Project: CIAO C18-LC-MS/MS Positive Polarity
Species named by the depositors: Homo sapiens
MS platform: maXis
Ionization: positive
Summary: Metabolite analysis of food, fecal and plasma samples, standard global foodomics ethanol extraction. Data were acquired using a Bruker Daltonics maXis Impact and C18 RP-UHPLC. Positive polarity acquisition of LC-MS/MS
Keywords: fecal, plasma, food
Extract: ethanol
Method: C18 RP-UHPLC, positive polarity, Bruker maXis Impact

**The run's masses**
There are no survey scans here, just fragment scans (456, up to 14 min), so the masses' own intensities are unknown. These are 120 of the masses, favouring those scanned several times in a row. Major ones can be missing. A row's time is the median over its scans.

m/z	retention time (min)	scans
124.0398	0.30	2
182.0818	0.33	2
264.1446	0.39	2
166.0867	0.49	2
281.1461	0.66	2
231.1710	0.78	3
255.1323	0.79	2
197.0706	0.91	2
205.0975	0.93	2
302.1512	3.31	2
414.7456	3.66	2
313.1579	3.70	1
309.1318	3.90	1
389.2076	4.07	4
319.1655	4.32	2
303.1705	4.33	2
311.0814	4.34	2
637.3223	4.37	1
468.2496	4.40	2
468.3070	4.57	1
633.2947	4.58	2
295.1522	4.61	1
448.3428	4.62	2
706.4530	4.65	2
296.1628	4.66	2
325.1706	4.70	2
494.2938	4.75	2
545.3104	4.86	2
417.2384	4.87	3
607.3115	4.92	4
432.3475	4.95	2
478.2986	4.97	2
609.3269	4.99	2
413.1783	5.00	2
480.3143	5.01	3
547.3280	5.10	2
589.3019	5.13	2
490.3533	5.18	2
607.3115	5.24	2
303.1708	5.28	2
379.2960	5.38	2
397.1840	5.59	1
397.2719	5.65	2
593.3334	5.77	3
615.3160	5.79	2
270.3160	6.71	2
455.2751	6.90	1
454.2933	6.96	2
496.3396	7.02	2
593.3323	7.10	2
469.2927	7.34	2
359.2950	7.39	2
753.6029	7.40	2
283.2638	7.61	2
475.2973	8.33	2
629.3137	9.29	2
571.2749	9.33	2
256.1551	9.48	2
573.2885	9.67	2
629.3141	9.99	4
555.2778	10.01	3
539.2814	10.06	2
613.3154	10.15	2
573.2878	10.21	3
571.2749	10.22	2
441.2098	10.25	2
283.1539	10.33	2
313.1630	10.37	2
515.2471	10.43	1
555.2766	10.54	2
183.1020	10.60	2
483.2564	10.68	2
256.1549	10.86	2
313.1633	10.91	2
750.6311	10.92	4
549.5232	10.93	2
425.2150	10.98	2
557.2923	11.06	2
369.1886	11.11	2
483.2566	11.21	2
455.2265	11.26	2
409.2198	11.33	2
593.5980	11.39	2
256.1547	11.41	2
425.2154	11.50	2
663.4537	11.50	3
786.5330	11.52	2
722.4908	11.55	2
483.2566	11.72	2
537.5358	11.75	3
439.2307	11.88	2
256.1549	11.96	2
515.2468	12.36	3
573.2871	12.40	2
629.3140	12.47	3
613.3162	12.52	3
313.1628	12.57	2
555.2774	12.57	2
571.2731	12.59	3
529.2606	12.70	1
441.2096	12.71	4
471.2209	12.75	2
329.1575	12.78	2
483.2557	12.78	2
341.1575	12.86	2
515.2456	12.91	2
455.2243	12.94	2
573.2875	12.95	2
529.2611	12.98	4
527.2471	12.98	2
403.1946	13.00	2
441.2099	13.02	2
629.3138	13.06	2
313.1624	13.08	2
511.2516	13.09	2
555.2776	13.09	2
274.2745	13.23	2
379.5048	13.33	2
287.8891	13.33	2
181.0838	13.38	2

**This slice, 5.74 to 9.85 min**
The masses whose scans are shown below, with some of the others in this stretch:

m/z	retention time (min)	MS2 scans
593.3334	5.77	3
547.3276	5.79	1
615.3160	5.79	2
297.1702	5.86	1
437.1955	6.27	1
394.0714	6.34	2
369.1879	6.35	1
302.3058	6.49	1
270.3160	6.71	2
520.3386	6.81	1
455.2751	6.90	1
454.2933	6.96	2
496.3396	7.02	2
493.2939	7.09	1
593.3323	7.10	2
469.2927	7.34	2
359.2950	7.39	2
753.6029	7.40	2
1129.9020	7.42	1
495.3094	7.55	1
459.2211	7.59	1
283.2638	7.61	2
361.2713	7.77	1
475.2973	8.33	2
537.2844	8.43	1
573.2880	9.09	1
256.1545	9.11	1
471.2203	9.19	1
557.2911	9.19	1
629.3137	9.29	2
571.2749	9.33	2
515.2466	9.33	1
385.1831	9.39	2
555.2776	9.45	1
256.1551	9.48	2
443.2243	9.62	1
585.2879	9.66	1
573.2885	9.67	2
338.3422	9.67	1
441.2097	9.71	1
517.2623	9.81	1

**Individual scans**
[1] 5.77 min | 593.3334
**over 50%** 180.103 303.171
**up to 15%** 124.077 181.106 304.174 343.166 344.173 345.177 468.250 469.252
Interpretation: Tentatively Urobilinogen, CCC1=C(C)C(Cc2[nH]c(Cc3[nH]c(CC4NC(=O)C(C)=C4CC)c(C)c3CCC(=O)O)c(CCC(=O)O)c2C)NC1=O (C33H44N4O6, [M+H]+). Confidence 0.69. Likely class: Tetrapyrroles and derivatives.
Peak formulas, by exact mass:
- 468.250: C26H34N3O5+
- 343.166: C19H23N2O4+
- 303.171: C17H23N2O3+
- 180.103: C10H14NO2+
- 124.077: C7H10NO+
Ranked candidates for C33H44N4O6 [M+H]+:
- Urobilinogen, CCC1=C(C)C(Cc2[nH]c(Cc3[nH]c(CC4NC(=O)C(C)=C4CC)c(C)c3CCC(=O)O)c(CCC(=O)O)c2C)NC1=O (69%)
- CCC1=C(C)C(Cc2[nH]c(Cc3[nH]c(CC4NC(=O)C(CC)=C4C)c(C)c3CCC(=O)O)c(CCC(=O)O)c2C)NC1=O (6%)
- none of these (25%)

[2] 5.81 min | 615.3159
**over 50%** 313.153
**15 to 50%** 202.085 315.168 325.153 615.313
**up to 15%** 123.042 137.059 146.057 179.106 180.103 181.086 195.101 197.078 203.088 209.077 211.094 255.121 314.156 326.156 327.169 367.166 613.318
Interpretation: Elutes with scan 1, and together they fit one molecule, C33H44N4O6, as [M+H]+ there and [M+Na]+ here. Tentatively Urobilinogen, CCC1=C(C)C(Cc2[nH]c(Cc3[nH]c(CC4NC(=O)C(C)=C4CC)c(C)c3CCC(=O)O)c(CCC(=O)O)c2C)NC1=O (C33H44N4O6, [M+Na]+). Confidence 0.54. Likely class: Tetrapyrroles and derivatives.
Peak formulas, by exact mass:
- 615.313: C33H44N4NaO6+ (precursor)
- 180.103: C10H14NO2+
Ranked candidates for C33H44N4O6 [M+Na]+:
- Urobilinogen, CCC1=C(C)C(Cc2[nH]c(Cc3[nH]c(CC4NC(=O)C(C)=C4CC)c(C)c3CCC(=O)O)c(CCC(=O)O)c2C)NC1=O (54%)
- CCC1=C(C)C(Cc2[nH]c(Cc3[nH]c(CC4NC(=O)C(CC)=C4C)c(C)c3CCC(=O)O)c(CCC(=O)O)c2C)NC1=O (16%)
- none of these (30%)

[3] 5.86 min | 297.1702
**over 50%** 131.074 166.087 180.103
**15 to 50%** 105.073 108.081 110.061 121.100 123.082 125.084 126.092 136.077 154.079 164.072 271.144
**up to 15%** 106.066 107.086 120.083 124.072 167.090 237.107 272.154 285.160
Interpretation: By mass alone: 107.086 C8H11+.

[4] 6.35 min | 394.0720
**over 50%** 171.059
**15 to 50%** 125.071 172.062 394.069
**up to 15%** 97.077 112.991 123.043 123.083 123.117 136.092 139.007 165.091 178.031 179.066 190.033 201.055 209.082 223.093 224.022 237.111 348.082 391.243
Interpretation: By mass alone: 97.077 C5H9N2+. Ranked ion formulas (unconfirmed): C16H16N3O7S+, score 0.31.

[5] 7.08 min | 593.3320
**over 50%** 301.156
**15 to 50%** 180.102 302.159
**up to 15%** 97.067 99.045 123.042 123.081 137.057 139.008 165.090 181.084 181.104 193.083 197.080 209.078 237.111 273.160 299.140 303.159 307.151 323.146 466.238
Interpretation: Tentatively Urobilinogen, CCC1=C(C)C(Cc2[nH]c(Cc3[nH]c(CC4NC(=O)C(C)=C4CC)c(C)c3CCC(=O)O)c(CCC(=O)O)c2C)NC1=O (C33H44N4O6, [M+H]+). Confidence 0.56. Likely class: Tetrapyrroles and derivatives.
Peak formulas, by exact mass:
- 301.156: C17H21N2O3+
- 299.140: C17H19N2O3+
- 180.102: C10H14NO2+
Ranked candidates for C33H44N4O6 [M+H]+:
- Urobilinogen, CCC1=C(C)C(Cc2[nH]c(Cc3[nH]c(CC4NC(=O)C(C)=C4CC)c(C)c3CCC(=O)O)c(CCC(=O)O)c2C)NC1=O (56%)
- none of these (44%)

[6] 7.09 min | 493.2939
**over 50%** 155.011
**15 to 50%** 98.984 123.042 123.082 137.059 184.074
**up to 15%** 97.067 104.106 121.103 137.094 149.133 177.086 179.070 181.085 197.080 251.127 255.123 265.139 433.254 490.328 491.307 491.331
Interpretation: By mass alone: 149.133 C11H17+, 104.106 C5H14NO+, 97.067 C6H9O+.

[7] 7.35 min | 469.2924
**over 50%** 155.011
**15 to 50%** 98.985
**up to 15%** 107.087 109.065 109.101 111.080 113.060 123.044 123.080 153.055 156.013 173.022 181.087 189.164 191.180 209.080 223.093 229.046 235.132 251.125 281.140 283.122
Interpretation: Likely the lipid LPG O-16:1 (C22H45O8P, [M+H]+). Confidence 0.72.
Peak formulas, by exact mass:
- 229.046: C6H14O7P+
- 191.180: C14H23+
- 189.164: C14H21+
- 173.022: C3H10O6P+
- 155.011: C3H8O5P+
- 113.060: C6H9O2+
- 111.080: C7H11O+
- 107.087: C8H11+
- 98.985: H4O4P+

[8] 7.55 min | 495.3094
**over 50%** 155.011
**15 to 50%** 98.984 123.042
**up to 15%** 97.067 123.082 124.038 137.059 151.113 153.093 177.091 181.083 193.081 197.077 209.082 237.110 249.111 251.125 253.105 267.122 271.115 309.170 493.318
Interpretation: Tentatively the lipid LPG O-18:2 (C24H47O8P, [M+H]+). A better scan would help confirm this. Confidence 0.54.
Peak formulas, by exact mass:
- 267.122: C14H19O5+
- 253.105: C13H17O5+
- 249.111: C14H17O4+
- 177.091: C11H13O2+
- 155.011: C3H8O5P+
- 153.093: C9H13O2+
- 151.113: C10H15O+
- 98.984: H4O4P+
- 97.067: C6H9O+

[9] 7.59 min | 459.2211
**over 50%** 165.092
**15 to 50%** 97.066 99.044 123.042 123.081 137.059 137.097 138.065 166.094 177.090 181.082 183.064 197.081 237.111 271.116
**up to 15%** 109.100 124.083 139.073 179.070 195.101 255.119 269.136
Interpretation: By mass alone: 97.066 C6H9O+.

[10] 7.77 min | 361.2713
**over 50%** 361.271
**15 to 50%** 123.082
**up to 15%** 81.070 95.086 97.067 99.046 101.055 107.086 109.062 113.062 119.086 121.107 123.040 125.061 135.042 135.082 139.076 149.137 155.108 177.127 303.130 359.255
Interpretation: By mass alone: 99.046 C5H7O2+, 97.067 C6H9O+. Ranked ion formulas (unconfirmed): C18H37N2O5+, score 0.25; C21H38NaO3+, score 0.09.

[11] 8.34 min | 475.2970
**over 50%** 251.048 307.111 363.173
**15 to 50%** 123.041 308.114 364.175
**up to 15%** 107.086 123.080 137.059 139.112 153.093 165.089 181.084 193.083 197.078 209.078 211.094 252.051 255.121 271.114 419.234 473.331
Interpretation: Tentatively bis(2,4-ditert-butylphenyl) hydrogen phosphate, CC(C)(C)c1ccc(OP(=O)(O)Oc2ccc(C(C)(C)C)cc2C(C)(C)C)c(C(C)(C)C)c1 (C28H43O4P, [M+H]+). Confidence 0.66. Likely class: Organic phosphoric acids and derivatives.
Peak formulas, by exact mass:
- 419.234: C24H36O4P+
- 363.173: C20H28O4P+
- 307.111: C16H20O4P+
- 139.112: C9H15O+
- 107.086: C8H11+
Ranked candidates for C28H43O4P [M+H]+:
- bis(2,4-ditert-butylphenyl) hydrogen phosphate, CC(C)(C)c1ccc(OP(=O)(O)Oc2ccc(C(C)(C)C)cc2C(C)(C)C)c(C(C)(C)C)c1 (66%)
- none of these (34%)

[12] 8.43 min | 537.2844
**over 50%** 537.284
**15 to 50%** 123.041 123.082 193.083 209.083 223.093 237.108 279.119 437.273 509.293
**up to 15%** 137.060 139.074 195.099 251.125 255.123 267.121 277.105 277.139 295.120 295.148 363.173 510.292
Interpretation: Mass differences fit CO to 509.293.

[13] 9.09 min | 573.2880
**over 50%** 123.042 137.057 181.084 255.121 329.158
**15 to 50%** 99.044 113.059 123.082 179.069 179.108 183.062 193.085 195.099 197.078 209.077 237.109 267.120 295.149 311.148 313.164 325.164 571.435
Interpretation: Ranked ion formulas (unconfirmed): C26H46NaO12+, score 0.13.

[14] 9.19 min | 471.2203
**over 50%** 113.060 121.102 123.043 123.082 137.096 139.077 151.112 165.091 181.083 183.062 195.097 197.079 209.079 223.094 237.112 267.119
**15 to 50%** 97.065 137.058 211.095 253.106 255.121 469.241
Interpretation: By mass alone: 121.102 C9H13+.

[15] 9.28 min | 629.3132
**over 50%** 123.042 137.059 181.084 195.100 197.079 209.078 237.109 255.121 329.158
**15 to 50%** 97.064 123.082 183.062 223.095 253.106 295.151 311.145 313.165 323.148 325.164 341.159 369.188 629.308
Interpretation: Ranked ion formulas (unconfirmed): C29H50NaO13+, score 0.10.

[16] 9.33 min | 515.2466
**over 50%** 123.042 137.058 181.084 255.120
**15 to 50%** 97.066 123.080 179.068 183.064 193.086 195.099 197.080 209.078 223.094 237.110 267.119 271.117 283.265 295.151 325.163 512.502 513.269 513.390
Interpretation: Best ion formula, uncertain: C21H35N6O9+. The call may need more than this one scan. Confidence 0.55.
Peak formulas, by exact mass:
- 97.066: C6H9O+

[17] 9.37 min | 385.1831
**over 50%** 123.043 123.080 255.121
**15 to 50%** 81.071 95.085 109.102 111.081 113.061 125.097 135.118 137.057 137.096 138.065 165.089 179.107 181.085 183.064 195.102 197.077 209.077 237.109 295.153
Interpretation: By mass alone: 135.118 C10H15+, 109.102 C8H13+, 81.071 C6H9+. Ranked ion formulas (unconfirmed): C17H30NaO8+, score 0.09.

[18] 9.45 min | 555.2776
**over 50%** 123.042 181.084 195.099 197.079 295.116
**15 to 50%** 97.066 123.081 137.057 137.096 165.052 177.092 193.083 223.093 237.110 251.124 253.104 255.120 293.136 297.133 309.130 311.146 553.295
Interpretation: Ranked ion formulas (unconfirmed): C26H44NaO11+, score 0.12.

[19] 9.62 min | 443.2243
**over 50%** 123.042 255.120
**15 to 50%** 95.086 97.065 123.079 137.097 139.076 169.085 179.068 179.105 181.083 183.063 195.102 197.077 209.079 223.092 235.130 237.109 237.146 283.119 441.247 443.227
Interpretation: Best ion formula, uncertain: C20H36NaO9+. A better scan would help confirm this. Confidence 0.69.
Peak formulas, by exact mass:
- 443.227: C20H36NaO9+ (precursor)
- 283.119: C12H20NaO6+
- 237.146: C12H22NaO3+
- 235.130: C12H20NaO3+
- 179.105: C9H16NaO2+
- 139.076: C8H11O2+
- 137.097: C9H13O+
- 97.065: C6H9O+
- 95.086: C7H11+

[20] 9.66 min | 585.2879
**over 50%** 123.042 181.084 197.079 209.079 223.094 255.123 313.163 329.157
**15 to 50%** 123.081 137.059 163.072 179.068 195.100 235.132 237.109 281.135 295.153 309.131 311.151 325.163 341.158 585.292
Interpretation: Ranked ion formulas (unconfirmed): C27H46NaO12+, score 0.12.

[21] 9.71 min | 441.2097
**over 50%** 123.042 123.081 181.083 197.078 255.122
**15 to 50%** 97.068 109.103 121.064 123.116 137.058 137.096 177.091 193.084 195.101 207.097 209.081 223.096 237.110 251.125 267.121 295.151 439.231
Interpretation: Mass differences fit C6H10O4 to 295.151. By mass alone: 109.103 C8H13+.

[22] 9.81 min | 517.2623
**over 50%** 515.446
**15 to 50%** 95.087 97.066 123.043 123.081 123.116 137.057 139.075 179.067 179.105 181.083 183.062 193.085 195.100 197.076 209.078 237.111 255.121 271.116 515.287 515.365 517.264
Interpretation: By mass alone: 95.087 C7H11+.

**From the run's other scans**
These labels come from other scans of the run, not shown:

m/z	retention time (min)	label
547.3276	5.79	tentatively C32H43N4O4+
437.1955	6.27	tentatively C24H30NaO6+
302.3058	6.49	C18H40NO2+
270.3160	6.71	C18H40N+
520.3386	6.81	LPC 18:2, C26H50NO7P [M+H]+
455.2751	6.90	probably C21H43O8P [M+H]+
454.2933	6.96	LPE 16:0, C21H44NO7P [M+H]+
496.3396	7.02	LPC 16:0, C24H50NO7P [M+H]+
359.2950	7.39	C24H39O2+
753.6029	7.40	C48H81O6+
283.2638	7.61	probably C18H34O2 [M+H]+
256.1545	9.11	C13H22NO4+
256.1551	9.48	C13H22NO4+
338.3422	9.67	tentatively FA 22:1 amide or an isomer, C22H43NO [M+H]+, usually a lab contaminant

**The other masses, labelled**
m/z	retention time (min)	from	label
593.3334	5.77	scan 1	tentatively Urobilinogen, C33H44N4O6 [M+H]+
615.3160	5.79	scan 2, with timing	probably [M+Na]+ of the molecule that gives 593.3334 (tentatively Urobilinogen)
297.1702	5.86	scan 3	no label
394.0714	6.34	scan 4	no label
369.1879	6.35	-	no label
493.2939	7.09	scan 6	no label
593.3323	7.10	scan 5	tentatively Urobilinogen, C33H44N4O6 [M+H]+
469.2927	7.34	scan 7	likely LPG O-16:1, C22H45O8P [M+H]+
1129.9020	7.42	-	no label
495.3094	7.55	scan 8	tentatively LPG O-18:2, C24H47O8P [M+H]+
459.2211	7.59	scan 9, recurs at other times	no label (perhaps background, or a peak's tail)
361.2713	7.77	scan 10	no label
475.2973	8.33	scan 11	tentatively bis(2,4-ditert-butylphenyl) hydrogen phosphate, C28H43O4P [M+H]+, usually a lab contaminant
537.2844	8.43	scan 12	no label
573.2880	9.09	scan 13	no label
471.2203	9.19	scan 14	no label
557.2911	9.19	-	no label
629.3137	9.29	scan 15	no label
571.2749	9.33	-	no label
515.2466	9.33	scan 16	tentatively C21H35N6O9+
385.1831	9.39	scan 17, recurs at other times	no label (perhaps background, or a peak's tail)
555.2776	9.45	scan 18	no label
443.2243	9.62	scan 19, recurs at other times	tentatively C20H36NaO9+ (perhaps background, or a peak's tail)
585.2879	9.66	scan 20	no label
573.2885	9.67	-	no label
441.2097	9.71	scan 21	no label
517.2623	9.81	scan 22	no label

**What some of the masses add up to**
- At 5.77 min, 2 masses probably come from one molecule, tentatively Urobilinogen (C33H44N4O6): 593.3334 [M+H]+ and 615.3160 [M+Na]+.